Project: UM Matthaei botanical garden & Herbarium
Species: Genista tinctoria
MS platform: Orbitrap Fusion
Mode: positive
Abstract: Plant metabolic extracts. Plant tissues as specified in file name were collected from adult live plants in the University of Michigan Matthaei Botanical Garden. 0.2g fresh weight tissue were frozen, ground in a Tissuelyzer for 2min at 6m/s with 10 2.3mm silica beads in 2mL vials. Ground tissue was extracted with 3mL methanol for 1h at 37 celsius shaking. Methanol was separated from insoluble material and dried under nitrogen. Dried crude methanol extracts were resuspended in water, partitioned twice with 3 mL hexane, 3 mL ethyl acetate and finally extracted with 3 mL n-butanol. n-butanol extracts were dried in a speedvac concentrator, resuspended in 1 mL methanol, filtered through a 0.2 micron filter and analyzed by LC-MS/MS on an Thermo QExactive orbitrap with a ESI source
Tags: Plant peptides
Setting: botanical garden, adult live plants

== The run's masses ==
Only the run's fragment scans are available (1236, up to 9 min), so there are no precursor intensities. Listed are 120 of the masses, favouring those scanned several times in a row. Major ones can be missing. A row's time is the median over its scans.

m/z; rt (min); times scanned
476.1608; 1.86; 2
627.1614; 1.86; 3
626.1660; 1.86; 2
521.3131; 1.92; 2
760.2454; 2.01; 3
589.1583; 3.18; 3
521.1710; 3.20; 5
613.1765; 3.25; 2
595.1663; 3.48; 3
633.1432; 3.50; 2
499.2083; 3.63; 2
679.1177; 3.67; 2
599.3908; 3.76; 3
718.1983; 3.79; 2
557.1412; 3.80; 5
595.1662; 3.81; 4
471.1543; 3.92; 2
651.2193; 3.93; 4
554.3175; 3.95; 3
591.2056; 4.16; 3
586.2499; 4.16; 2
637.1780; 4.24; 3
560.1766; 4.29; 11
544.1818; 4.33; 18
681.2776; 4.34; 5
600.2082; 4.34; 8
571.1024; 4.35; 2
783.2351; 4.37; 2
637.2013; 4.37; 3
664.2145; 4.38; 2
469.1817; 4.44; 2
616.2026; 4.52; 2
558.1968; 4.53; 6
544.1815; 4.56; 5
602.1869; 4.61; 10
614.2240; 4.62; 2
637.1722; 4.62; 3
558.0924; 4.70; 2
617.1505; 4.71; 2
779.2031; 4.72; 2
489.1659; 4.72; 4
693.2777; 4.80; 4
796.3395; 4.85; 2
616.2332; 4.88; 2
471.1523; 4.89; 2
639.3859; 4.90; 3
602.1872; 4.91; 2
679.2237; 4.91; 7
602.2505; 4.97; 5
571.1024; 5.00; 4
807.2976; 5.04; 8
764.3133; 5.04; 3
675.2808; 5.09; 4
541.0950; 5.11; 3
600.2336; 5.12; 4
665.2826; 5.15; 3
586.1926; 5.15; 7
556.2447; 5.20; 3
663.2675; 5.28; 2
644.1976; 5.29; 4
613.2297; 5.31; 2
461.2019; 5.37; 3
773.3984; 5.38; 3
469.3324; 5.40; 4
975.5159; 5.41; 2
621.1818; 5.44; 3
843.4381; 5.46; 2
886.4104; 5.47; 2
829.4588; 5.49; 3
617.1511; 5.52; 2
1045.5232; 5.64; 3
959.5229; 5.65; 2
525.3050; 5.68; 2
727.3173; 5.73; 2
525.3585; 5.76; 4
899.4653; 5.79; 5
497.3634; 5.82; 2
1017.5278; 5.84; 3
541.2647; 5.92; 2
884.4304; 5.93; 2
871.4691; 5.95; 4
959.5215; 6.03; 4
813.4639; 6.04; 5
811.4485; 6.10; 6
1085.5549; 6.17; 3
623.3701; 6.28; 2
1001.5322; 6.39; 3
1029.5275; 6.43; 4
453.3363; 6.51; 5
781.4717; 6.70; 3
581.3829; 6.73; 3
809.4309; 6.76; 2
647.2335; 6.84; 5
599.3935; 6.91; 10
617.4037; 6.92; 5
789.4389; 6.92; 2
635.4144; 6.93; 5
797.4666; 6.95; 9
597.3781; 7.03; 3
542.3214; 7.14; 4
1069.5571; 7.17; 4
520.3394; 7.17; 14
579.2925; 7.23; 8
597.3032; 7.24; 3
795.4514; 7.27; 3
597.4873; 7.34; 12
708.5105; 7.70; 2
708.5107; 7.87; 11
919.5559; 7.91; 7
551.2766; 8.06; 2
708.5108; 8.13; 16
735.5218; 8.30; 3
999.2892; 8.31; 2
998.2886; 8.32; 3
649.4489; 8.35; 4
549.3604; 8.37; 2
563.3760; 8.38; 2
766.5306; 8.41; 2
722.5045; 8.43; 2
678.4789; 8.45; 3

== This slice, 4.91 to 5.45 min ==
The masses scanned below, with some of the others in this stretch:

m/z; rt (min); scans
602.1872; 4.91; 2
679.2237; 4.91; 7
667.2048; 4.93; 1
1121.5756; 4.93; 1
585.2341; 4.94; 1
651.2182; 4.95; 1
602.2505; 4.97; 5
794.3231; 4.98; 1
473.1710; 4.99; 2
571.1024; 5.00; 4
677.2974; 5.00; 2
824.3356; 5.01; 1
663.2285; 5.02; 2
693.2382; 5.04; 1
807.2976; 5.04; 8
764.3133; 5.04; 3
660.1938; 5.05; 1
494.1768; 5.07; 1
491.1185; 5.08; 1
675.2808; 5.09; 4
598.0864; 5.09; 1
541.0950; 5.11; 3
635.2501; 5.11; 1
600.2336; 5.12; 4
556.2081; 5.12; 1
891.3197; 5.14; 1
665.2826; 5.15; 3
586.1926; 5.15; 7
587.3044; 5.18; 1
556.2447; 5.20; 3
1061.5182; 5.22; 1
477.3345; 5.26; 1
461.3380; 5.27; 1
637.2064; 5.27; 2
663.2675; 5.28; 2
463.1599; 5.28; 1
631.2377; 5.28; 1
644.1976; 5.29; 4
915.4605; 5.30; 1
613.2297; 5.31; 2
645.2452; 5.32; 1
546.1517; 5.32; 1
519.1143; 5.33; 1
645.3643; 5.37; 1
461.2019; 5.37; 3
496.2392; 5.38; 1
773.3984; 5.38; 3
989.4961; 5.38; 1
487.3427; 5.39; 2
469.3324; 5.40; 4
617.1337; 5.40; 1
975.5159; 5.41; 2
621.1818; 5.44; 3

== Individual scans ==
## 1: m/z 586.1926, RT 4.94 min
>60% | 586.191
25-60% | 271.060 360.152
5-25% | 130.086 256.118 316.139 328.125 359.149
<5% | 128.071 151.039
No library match. Tentative formulas, best first: C29H32NO12+, score 0.69. Under C29H32NO12+: peaks explained: 359.149 C20H23O6+, 328.125 C11H22NO10+, 316.139 C14H22NO7+, 271.060 C15H11O5+, 256.118 C12H18NO5+, 151.039 C8H7O3+, 130.086 C6H12NO2+, 128.071 C6H10NO2+.

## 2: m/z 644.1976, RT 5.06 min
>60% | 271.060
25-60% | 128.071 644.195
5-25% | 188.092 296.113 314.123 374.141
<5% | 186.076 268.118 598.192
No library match. Tentative formulas, best first: C31H34NO14+, score 0.83. Under C31H34NO14+: assigned product ions: 374.141 C23H20NO4+, 314.123 C14H20NO7+, 296.113 C14H18NO6+, 271.060 C15H11O5+, 268.118 C13H18NO5+, 188.092 C8H14NO4+, 186.076 C8H12NO4+, 128.071 C6H10NO2+.

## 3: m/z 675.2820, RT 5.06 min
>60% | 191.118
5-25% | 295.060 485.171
Tentative composition C37H40N4NaO7+. This ion alone may not settle the call. Estimated probability 0.57.
Peaks: 191.118 C11H15N2O+

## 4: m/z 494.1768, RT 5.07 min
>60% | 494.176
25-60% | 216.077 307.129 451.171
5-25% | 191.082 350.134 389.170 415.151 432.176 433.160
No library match. Tentative formulas, best first: C22H28N3O10+, score 0.45. Mass differences fit HNCO to 451.171.

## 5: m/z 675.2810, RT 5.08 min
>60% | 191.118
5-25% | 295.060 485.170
Tentative composition C37H40N4NaO7+. This ion alone may not settle the call. Estimated probability 0.54.
Peaks: 191.118 C11H15N2O+

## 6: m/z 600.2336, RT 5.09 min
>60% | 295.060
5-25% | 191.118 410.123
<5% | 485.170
Tentative composition C33H34N3O8+. This ion alone may not settle the call. Estimated probability 0.67.
Peaks: 410.123 C22H20NO7+ loss of C11H14N2O; 295.060 C17H11O5+; 191.118 C11H15N2O+

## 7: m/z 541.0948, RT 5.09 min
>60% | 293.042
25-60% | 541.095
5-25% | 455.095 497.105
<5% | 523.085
[M+Na]+ of C24H22O13; probably O=C(O)CC(=O)OCC1OC(Oc2cc(O)c3c(=O)cc(-c4ccc(O)cc4)oc3c2)C(O)C(O)C1O or a near isomer. Estimated probability 0.83.
Structure candidates for C24H22O13 [M+Na]+, most likely first: O=C(O)CC(=O)OCC1OC(Oc2cc(O)c3c(=O)cc(-c4ccc(O)cc4)oc3c2)C(O)C(O)C1O, p=0.16; Malonylgenistin, O=C(O)CC(=O)OCC1OC(Oc2cc(O)c3c(=O)c(-c4ccc(O)cc4)coc3c2)C(O)C(O)C1O, p=0.06; other, p=0.78
Peaks: 541.095 precursor; 497.105 C23H22NaO11+ loss of CO2; 455.095 C21H20NaO10+ loss of C3H2O3; 293.042 C15H10NaO5+

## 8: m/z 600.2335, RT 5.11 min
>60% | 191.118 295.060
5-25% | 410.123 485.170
Tentative composition C33H34N3O8+. This ion alone may not settle the call. Estimated probability 0.69.
Peaks: 485.170 C28H25N2O6+ loss of C5H9NO2; 410.123 C22H20NO7+ loss of C11H14N2O; 295.060 C17H11O5+; 191.118 C11H15N2O+

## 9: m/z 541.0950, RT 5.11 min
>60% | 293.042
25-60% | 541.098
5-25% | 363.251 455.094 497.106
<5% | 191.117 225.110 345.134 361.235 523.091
[M+Na]+ of C24H22O13; probably O=C(O)CC(=O)OCC1OC(Oc2cc(O)c3c(=O)cc(-c4ccc(O)cc4)oc3c2)C(O)C(O)C1O or a near isomer. Estimated probability 0.82.
Structure candidates for C24H22O13 [M+Na]+, most likely first: O=C(O)CC(=O)OCC1OC(Oc2cc(O)c3c(=O)cc(-c4ccc(O)cc4)oc3c2)C(O)C(O)C1O, p=0.16; Malonylgenistin, O=C(O)CC(=O)OCC1OC(Oc2cc(O)c3c(=O)c(-c4ccc(O)cc4)coc3c2)C(O)C(O)C1O, p=0.06; other, p=0.78
Peaks: 541.098 precursor; 497.106 C23H22NaO11+ loss of CO2; 455.094 C21H20NaO10+ loss of C3H2O3; 293.042 C15H10NaO5+

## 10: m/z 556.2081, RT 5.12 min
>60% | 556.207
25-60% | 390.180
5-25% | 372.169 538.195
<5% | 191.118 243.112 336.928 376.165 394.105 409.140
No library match. Tentative formulas, best first: C31H30N3O7+, score 0.31.

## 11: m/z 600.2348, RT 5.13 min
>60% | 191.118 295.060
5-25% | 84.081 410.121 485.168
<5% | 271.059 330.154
Tentative composition C33H34N3O8+. This ion alone may not settle the call. Estimated probability 0.61.
Peaks: 330.154 C15H24NO7+; 295.060 C17H11O5+; 191.118 C11H15N2O+; 84.081 C5H10N+

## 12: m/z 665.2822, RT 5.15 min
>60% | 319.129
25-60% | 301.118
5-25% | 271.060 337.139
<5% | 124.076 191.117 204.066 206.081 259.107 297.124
Tentative composition C33H45O14+. This ion alone may not settle the call. Much of the strong signal is not assigned to this ion.

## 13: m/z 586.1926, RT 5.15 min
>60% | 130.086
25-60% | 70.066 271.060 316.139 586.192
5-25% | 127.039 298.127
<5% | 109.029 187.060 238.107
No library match. Tentative formulas, best first: C29H32NO12+, score 0.74. Under C29H32NO12+: fragments: 316.139 C14H22NO7+, 298.127 C14H20NO6+, 271.060 C15H11O5+, 238.107 C12H16NO4+, 187.060 C8H11O5+, 130.086 C6H12NO2+, 127.039 C6H7O3+, 70.066 C4H8N+.

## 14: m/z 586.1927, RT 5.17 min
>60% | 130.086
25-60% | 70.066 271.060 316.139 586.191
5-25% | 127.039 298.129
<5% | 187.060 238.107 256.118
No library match. Tentative formulas, best first: C29H32NO12+, score 0.65. Under C29H32NO12+: peaks explained: 316.139 C14H22NO7+, 298.129 C14H20NO6+, 271.060 C15H11O5+, 238.107 C12H16NO4+, 130.086 C6H12NO2+, 127.039 C6H7O3+, 70.066 C4H8N+.

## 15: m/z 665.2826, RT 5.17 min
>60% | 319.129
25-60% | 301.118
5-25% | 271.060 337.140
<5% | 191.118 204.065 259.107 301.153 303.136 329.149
Tentative composition C33H45O14+. This ion alone may not settle the call. Much of the strong signal is not assigned to this ion.

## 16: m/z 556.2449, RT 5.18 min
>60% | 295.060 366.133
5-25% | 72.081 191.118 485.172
Likely formula C32H33N3O6 ([M+H]+, ion C32H34N3O6+). Estimated probability 0.92. Likely class: Isoflavonoids.
Peaks: 485.172 C28H25N2O6+ loss of C4H9N; 366.133 C21H20NO5+ loss of C11H14N2O; 295.060 C17H11O5+; 191.118 C11H15N2O+; 72.081 C4H10N+

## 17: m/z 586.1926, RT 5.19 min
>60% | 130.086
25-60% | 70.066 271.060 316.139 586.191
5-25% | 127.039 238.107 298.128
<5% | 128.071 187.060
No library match. Tentative formulas, best first: C29H32NO12+, score 0.72. Under C29H32NO12+: peaks explained: 316.139 C14H22NO7+, 298.128 C14H20NO6+, 271.060 C15H11O5+, 238.107 C12H16NO4+, 187.060 C8H11O5+, 130.086 C6H12NO2+, 128.071 C6H10NO2+, 127.039 C6H7O3+, 70.066 C4H8N+.

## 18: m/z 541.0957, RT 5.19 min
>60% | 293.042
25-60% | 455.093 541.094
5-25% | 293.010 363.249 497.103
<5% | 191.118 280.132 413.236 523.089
[M+Na]+ of C24H22O13; probably O=C(O)CC(=O)OCC1OC(Oc2cc(O)c3c(=O)cc(-c4ccc(O)cc4)oc3c2)C(O)C(O)C1O or a near isomer. Estimated probability 0.82.
Structure candidates for C24H22O13 [M+Na]+, most likely first: O=C(O)CC(=O)OCC1OC(Oc2cc(O)c3c(=O)cc(-c4ccc(O)cc4)oc3c2)C(O)C(O)C1O, p=0.16; Malonylgenistin, O=C(O)CC(=O)OCC1OC(Oc2cc(O)c3c(=O)c(-c4ccc(O)cc4)coc3c2)C(O)C(O)C1O, p=0.06; other, p=0.78
Peaks: 541.094 precursor; 497.103 C23H22NaO11+ loss of CO2; 455.093 C21H20NaO10+ loss of C3H2O3; 293.042 C15H10NaO5+

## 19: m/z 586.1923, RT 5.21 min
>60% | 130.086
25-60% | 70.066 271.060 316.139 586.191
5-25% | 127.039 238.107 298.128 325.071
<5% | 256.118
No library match. Tentative formulas, best first: C29H32NO12+, score 0.68. Under C29H32NO12+: fragment formulas: 325.071 C18H13O6+, 316.139 C14H22NO7+, 298.128 C14H20NO6+, 271.060 C15H11O5+, 256.118 C12H18NO5+, 238.107 C12H16NO4+, 130.086 C6H12NO2+, 127.039 C6H7O3+, 70.066 C4H8N+.

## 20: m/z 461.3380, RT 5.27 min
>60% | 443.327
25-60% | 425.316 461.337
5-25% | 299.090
Likely formula C27H44N2O4 ([M+H]+, ion C27H45N2O4+). Estimated probability 0.71.
Peaks: 461.337 precursor; 443.327 C27H43N2O3+ loss of H2O; 425.316 C27H41N2O2+ loss of 2 H2O

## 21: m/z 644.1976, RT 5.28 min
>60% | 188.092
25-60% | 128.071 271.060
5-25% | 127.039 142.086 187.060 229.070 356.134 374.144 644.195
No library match. Tentative formulas, best first: C31H34NO14+, score 0.69. Under C31H34NO14+: fragments: 374.144 C16H24NO9+, 356.134 C16H22NO8+, 271.060 C15H11O5+, 229.070 C10H13O6+, 188.092 C8H14NO4+, 187.060 C8H11O5+, 127.039 C6H7O3+.

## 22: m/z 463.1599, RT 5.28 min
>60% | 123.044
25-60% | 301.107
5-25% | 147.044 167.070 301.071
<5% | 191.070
Tentative composition C23H27O10+. Estimated probability 0.81.
Peaks: 301.107 C17H17O5+ loss of C6H10O5; 301.071 C16H13O6+ loss of C7H14O4; 167.070 C9H11O3+; 147.044 C9H7O2+; 123.044 C7H7O2+

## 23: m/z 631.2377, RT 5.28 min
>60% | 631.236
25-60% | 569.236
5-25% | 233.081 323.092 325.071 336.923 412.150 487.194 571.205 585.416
Tentative composition C30H40NaO13+. A better scan would help confirm this. Estimated probability 0.81.
Peaks: 631.236 precursor; 569.236 C29H38NaO10+ loss of CH2O3; 487.194 C24H32NaO9+ loss of C6H8O4; 412.150 C21H25NaO7+•; 325.071 C18H13O6+; 323.092 C19H15O5+; 233.081 C13H13O4+

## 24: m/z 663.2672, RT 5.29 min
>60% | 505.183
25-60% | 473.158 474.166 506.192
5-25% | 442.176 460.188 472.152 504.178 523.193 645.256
Tentative composition C34H39N4O10+. Estimated probability 0.50.
Peaks: 645.256 C34H37N4O9+ loss of H2O; 523.193 C27H29N3O8+•; 506.192 C27H28N3O7+ loss of C7H11NO3; 505.183 C24H29N2O10+ loss of C10H10N2; 504.178 C27H26N3O7+ loss of C7H13NO3; 474.166 C26H24N3O6+ loss of C8H15NO4; 472.152 C26H22N3O6+ loss of C8H17NO4; 460.188 C26H26N3O5+; 442.176 C26H24N3O4+

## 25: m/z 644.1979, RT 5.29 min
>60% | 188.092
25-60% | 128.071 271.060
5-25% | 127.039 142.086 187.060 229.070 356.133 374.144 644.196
Tentative composition C31H34NO14+. This ion alone may not settle the call. Estimated probability 0.56.
Peaks: 644.196 precursor; 374.144 C16H24NO9+; 356.133 C16H22NO8+; 271.060 C15H11O5+; 229.070 C10H13O6+; 188.092 C8H14NO4+; 187.060 C8H11O5+; 142.086 C7H12NO2+; 128.071 C6H10NO2+; 127.039 C6H7O3+

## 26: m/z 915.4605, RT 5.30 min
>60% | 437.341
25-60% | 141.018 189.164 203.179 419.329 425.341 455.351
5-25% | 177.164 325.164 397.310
Tentative composition C45H71O19+. This ion alone may not settle the call. Estimated probability 0.65.
Peaks: 455.351 C30H47O3+; 437.341 C30H45O2+; 425.341 C29H45O2+; 397.310 C27H41O2+; 325.164 C17H25O6+; 203.179 C15H23+; 189.164 C14H21+; 177.164 C13H21+; 141.018 C6H5O4+

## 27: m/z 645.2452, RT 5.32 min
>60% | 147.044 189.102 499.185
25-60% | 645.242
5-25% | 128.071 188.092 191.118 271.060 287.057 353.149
Tentative composition C33H39O13+. The selected precursor is its M+2 isotope peak.

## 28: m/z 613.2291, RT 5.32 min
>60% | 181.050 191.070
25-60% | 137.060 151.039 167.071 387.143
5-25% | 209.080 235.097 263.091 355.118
Likely formula C32H36O12 ([M+H]+, ion C32H37O12+). Estimated probability 0.87. Likely class: Furanoid lignans.
Peaks: 387.143 C21H23O7+; 355.118 C20H19O6+; 263.091 C14H15O5+; 235.097 C13H15O4+; 209.080 C11H13O4+; 191.070 C11H11O3+; 181.050 C9H9O4+; 167.071 C9H11O3+; 151.039 C8H7O3+; 137.060 C8H9O2+

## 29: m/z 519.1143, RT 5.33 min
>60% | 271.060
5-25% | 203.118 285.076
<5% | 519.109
Tentative composition C24H23O13+. Estimated probability 0.64.
Structure candidates, most likely first: O=C(O)CC(=O)OCC1OC(Oc2cc(O)c3c(=O)cc(-c4ccc(O)cc4)oc3c2)C(O)C(O)C1O as [M+H]+, p=0.16; Pelargonidin 3-O-(6-O-malonyl-glucoside), O=C(O)CC(=O)OCC1OC(Oc2cc3c(O)cc(O)cc3[o+]c2-c2ccc(O)cc2)C(O)C(O)C1O as [M]+, p=0.11; Malonylgenistin, O=C(O)CC(=O)OCC1OC(Oc2cc(O)c3c(=O)c(-c4ccc(O)cc4)coc3c2)C(O)C(O)C1O as [M+H]+, p=0.10; O=C(O)CC(=O)OCC1OC(Oc2ccc3occ(-c4ccc(O)cc4)c(=O)c3c2O)C(O)C(O)C1O as [M+H]+, p=0.05; other, p=0.58
Peaks: 519.109 precursor; 285.076 C16H13O5+; 271.060 C15H11O5+

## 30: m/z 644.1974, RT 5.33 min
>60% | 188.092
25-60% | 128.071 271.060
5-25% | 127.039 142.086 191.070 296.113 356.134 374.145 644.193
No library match. Tentative formulas, best first: C31H34NO14+, score 0.68. Under C31H34NO14+: fragments: 374.145 C16H24NO9+, 356.134 C16H22NO8+, 296.113 C14H18NO6+, 271.060 C15H11O5+, 191.070 C11H11O3+, 188.092 C8H14NO4+, 127.039 C6H7O3+.

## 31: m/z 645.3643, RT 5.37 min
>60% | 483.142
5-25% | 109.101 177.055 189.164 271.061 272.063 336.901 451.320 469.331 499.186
Ion formula C36H53O10+; adduct and structure open. A better scan would help confirm this. Much of the strong signal is not assigned to this ion.

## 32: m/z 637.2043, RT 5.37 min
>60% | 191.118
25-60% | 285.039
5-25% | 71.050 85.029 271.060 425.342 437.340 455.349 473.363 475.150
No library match. Formula: undetermined. Mass differences fit C6H10O5 to 475.150. Small ions: 85.029 C4H5O2+, 71.050 C4H7O+.

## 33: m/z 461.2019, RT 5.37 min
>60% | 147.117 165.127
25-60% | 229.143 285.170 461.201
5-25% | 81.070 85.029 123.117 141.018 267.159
Tentative composition C21H33O11+. Estimated probability 0.78.
Peaks: 461.201 precursor; 285.170 C15H25O5+ loss of C6H8O6; 267.159 C15H23O4+ loss of C6H10O7; 229.143 C12H21O4+; 165.127 C11H17O+; 147.117 C11H15+; 141.018 C6H5O4+; 123.117 C9H15+; 85.029 C4H5O2+; 81.070 C6H9+

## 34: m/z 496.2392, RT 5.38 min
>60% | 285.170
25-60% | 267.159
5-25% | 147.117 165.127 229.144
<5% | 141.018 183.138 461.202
Likely formula C21H34O12 ([M+NH4]+, ion C21H38NO12+). Estimated probability 0.94.
Peaks: 285.170 C15H25O5+; 267.159 C15H23O4+; 229.144 C12H21O4+; 165.127 C11H17O+; 147.117 C11H15+

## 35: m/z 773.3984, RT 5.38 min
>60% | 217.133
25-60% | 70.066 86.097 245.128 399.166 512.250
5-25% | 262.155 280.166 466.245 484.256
Likely formula C40H52N8O8 ([M+H]+, ion C40H53N8O8+). Estimated probability 0.97.
Peaks: 512.250 C26H34N5O6+; 484.256 C25H34N5O5+; 280.166 C14H22N3O3+; 262.155 C14H20N3O2+; 245.128 C14H17N2O2+; 217.133 C13H17N2O+; 86.097 C5H12N+; 70.066 C4H8N+

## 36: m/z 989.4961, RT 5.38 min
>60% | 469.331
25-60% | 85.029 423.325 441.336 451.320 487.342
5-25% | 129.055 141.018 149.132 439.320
Likely formula C48H76O21 ([M+H]+, ion C48H77O21+). Estimated probability 0.98.
Peaks: 487.342 C30H47O5+; 469.331 C30H45O4+; 451.320 C30H43O3+; 441.336 C29H45O3+; 439.320 C29H43O3+; 423.325 C29H43O2+; 149.132 C11H17+; 141.018 C6H5O4+; 129.055 C6H9O3+; 85.029 C4H5O2+

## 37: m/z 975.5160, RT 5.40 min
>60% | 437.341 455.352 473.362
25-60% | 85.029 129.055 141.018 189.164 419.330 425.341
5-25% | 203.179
[M+H]+ of C48H78O20; a weak lead is CC1OC(OC2C(OC3C(OC4CCC5(C)C(CCC6(C)C5CC=C5C7CC(C)(CO)C(O)C(O)C7(C)CCC56C)C4(C)CO)OC(C(=O)O)C(O)C3O)OC(CO)C(O)C2O)C(O)C(O)C1O or something close to it. Estimated probability 0.52. Likely class: Prenol lipids.
Peaks: 473.362 C30H49O4+; 455.352 C30H47O3+; 437.341 C30H45O2+; 425.341 C29H45O2+; 419.330 C30H43O+; 203.179 C15H23+; 189.164 C14H21+; 141.018 C6H5O4+; 129.055 C6H9O3+; 85.029 C4H5O2+

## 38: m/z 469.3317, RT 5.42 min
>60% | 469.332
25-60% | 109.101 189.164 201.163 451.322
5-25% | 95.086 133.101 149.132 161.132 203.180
Ion formula C30H45O4+; adduct and structure open. Estimated probability 1.00.
Peaks: 469.332 precursor; 451.322 C30H43O3+ loss of H2O; 203.180 C15H23+; 201.163 C15H21+; 189.164 C14H21+; 161.132 C12H17+; 149.132 C11H17+; 133.101 C10H13+; 109.101 C8H13+; 95.086 C7H11+

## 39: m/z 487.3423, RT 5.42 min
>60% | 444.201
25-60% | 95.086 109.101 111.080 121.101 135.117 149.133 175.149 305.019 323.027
Ion formula C30H47O5+; adduct and structure open. Estimated probability 0.99.
Peaks: 175.149 C13H19+; 149.133 C11H17+; 135.117 C10H15+; 121.101 C9H13+; 111.080 C7H11O+; 109.101 C8H13+; 95.086 C7H11+

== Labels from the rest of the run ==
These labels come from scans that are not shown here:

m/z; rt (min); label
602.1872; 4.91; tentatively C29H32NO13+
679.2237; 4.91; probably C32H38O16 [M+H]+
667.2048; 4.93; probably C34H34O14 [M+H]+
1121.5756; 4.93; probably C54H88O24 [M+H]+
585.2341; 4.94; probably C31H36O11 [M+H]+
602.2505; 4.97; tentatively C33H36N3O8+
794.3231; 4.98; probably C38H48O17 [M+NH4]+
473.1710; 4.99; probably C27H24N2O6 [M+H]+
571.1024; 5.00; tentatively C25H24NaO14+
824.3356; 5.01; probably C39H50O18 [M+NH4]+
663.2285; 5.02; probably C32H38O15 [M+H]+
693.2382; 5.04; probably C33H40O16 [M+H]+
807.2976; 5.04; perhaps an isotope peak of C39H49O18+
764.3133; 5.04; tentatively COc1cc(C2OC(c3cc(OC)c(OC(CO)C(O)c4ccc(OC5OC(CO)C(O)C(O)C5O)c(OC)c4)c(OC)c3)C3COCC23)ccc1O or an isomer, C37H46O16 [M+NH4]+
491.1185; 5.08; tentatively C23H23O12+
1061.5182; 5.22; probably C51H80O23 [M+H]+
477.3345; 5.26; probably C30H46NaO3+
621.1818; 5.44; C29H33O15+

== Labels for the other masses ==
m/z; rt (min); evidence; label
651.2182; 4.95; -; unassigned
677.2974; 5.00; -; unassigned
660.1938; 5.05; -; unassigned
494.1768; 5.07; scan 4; unassigned
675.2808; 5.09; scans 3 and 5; tentatively C37H40N4NaO7+
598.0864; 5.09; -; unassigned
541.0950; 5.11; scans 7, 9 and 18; likely O=C(O)CC(=O)OCC1OC(Oc2cc(O)c3c(=O)cc(-c4ccc(O)cc4)oc3c2)C(O)C(O)C1O or an isomer, C24H22O13 [M+Na]+
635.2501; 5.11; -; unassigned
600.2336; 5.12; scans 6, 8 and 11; tentatively C33H34N3O8+
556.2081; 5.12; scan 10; unassigned
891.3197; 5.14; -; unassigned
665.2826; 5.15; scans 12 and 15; tentatively C33H45O14+ (the spectrum may be mixed)
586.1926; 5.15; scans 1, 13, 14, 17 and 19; unassigned
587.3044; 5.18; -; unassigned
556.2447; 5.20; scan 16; probably C32H33N3O6 [M+H]+
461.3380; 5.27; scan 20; probably C27H44N2O4 [M+H]+
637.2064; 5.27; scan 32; unassigned
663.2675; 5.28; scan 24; tentatively C34H39N4O10+
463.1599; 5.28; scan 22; tentatively C23H27O10+
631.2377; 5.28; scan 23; tentatively C30H40NaO13+
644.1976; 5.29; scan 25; tentatively C31H34NO14+
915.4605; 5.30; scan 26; tentatively C45H71O19+
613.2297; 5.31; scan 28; probably C32H36O12 [M+H]+
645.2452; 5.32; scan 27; perhaps an isotope peak of C33H39O13+
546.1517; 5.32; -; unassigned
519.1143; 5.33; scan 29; tentatively C24H23O13+
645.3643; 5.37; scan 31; probably C36H53O10+ (the spectrum may be mixed)
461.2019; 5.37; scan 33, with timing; probably [M+H-H2O]+ of the molecule that gives 496.2392 (C21H34O12)
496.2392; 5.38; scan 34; probably C21H34O12 [M+NH4]+
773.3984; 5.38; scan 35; probably C40H52N8O8 [M+H]+
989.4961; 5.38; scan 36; probably C48H76O21 [M+H]+
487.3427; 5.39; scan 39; C30H47O5+
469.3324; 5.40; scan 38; C30H45O4+
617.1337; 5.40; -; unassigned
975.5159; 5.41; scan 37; tentatively CC1OC(OC2C(OC3C(OC4CCC5(C)C(CCC6(C)C5CC=C5C7CC(C)(CO)C(O)C(O)C7(C)CCC56C)C4(C)CO)OC(C(=O)O)C(O)C3O)OC(CO)C(O)C2O)C(O)C(O)C1O or an isomer, C48H78O20 [M+H]+

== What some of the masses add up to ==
- At 5.38 min, 2 masses probably come from one molecule, C21H34O12: 496.2392 [M+NH4]+ and 461.2019 [M+H-H2O]+.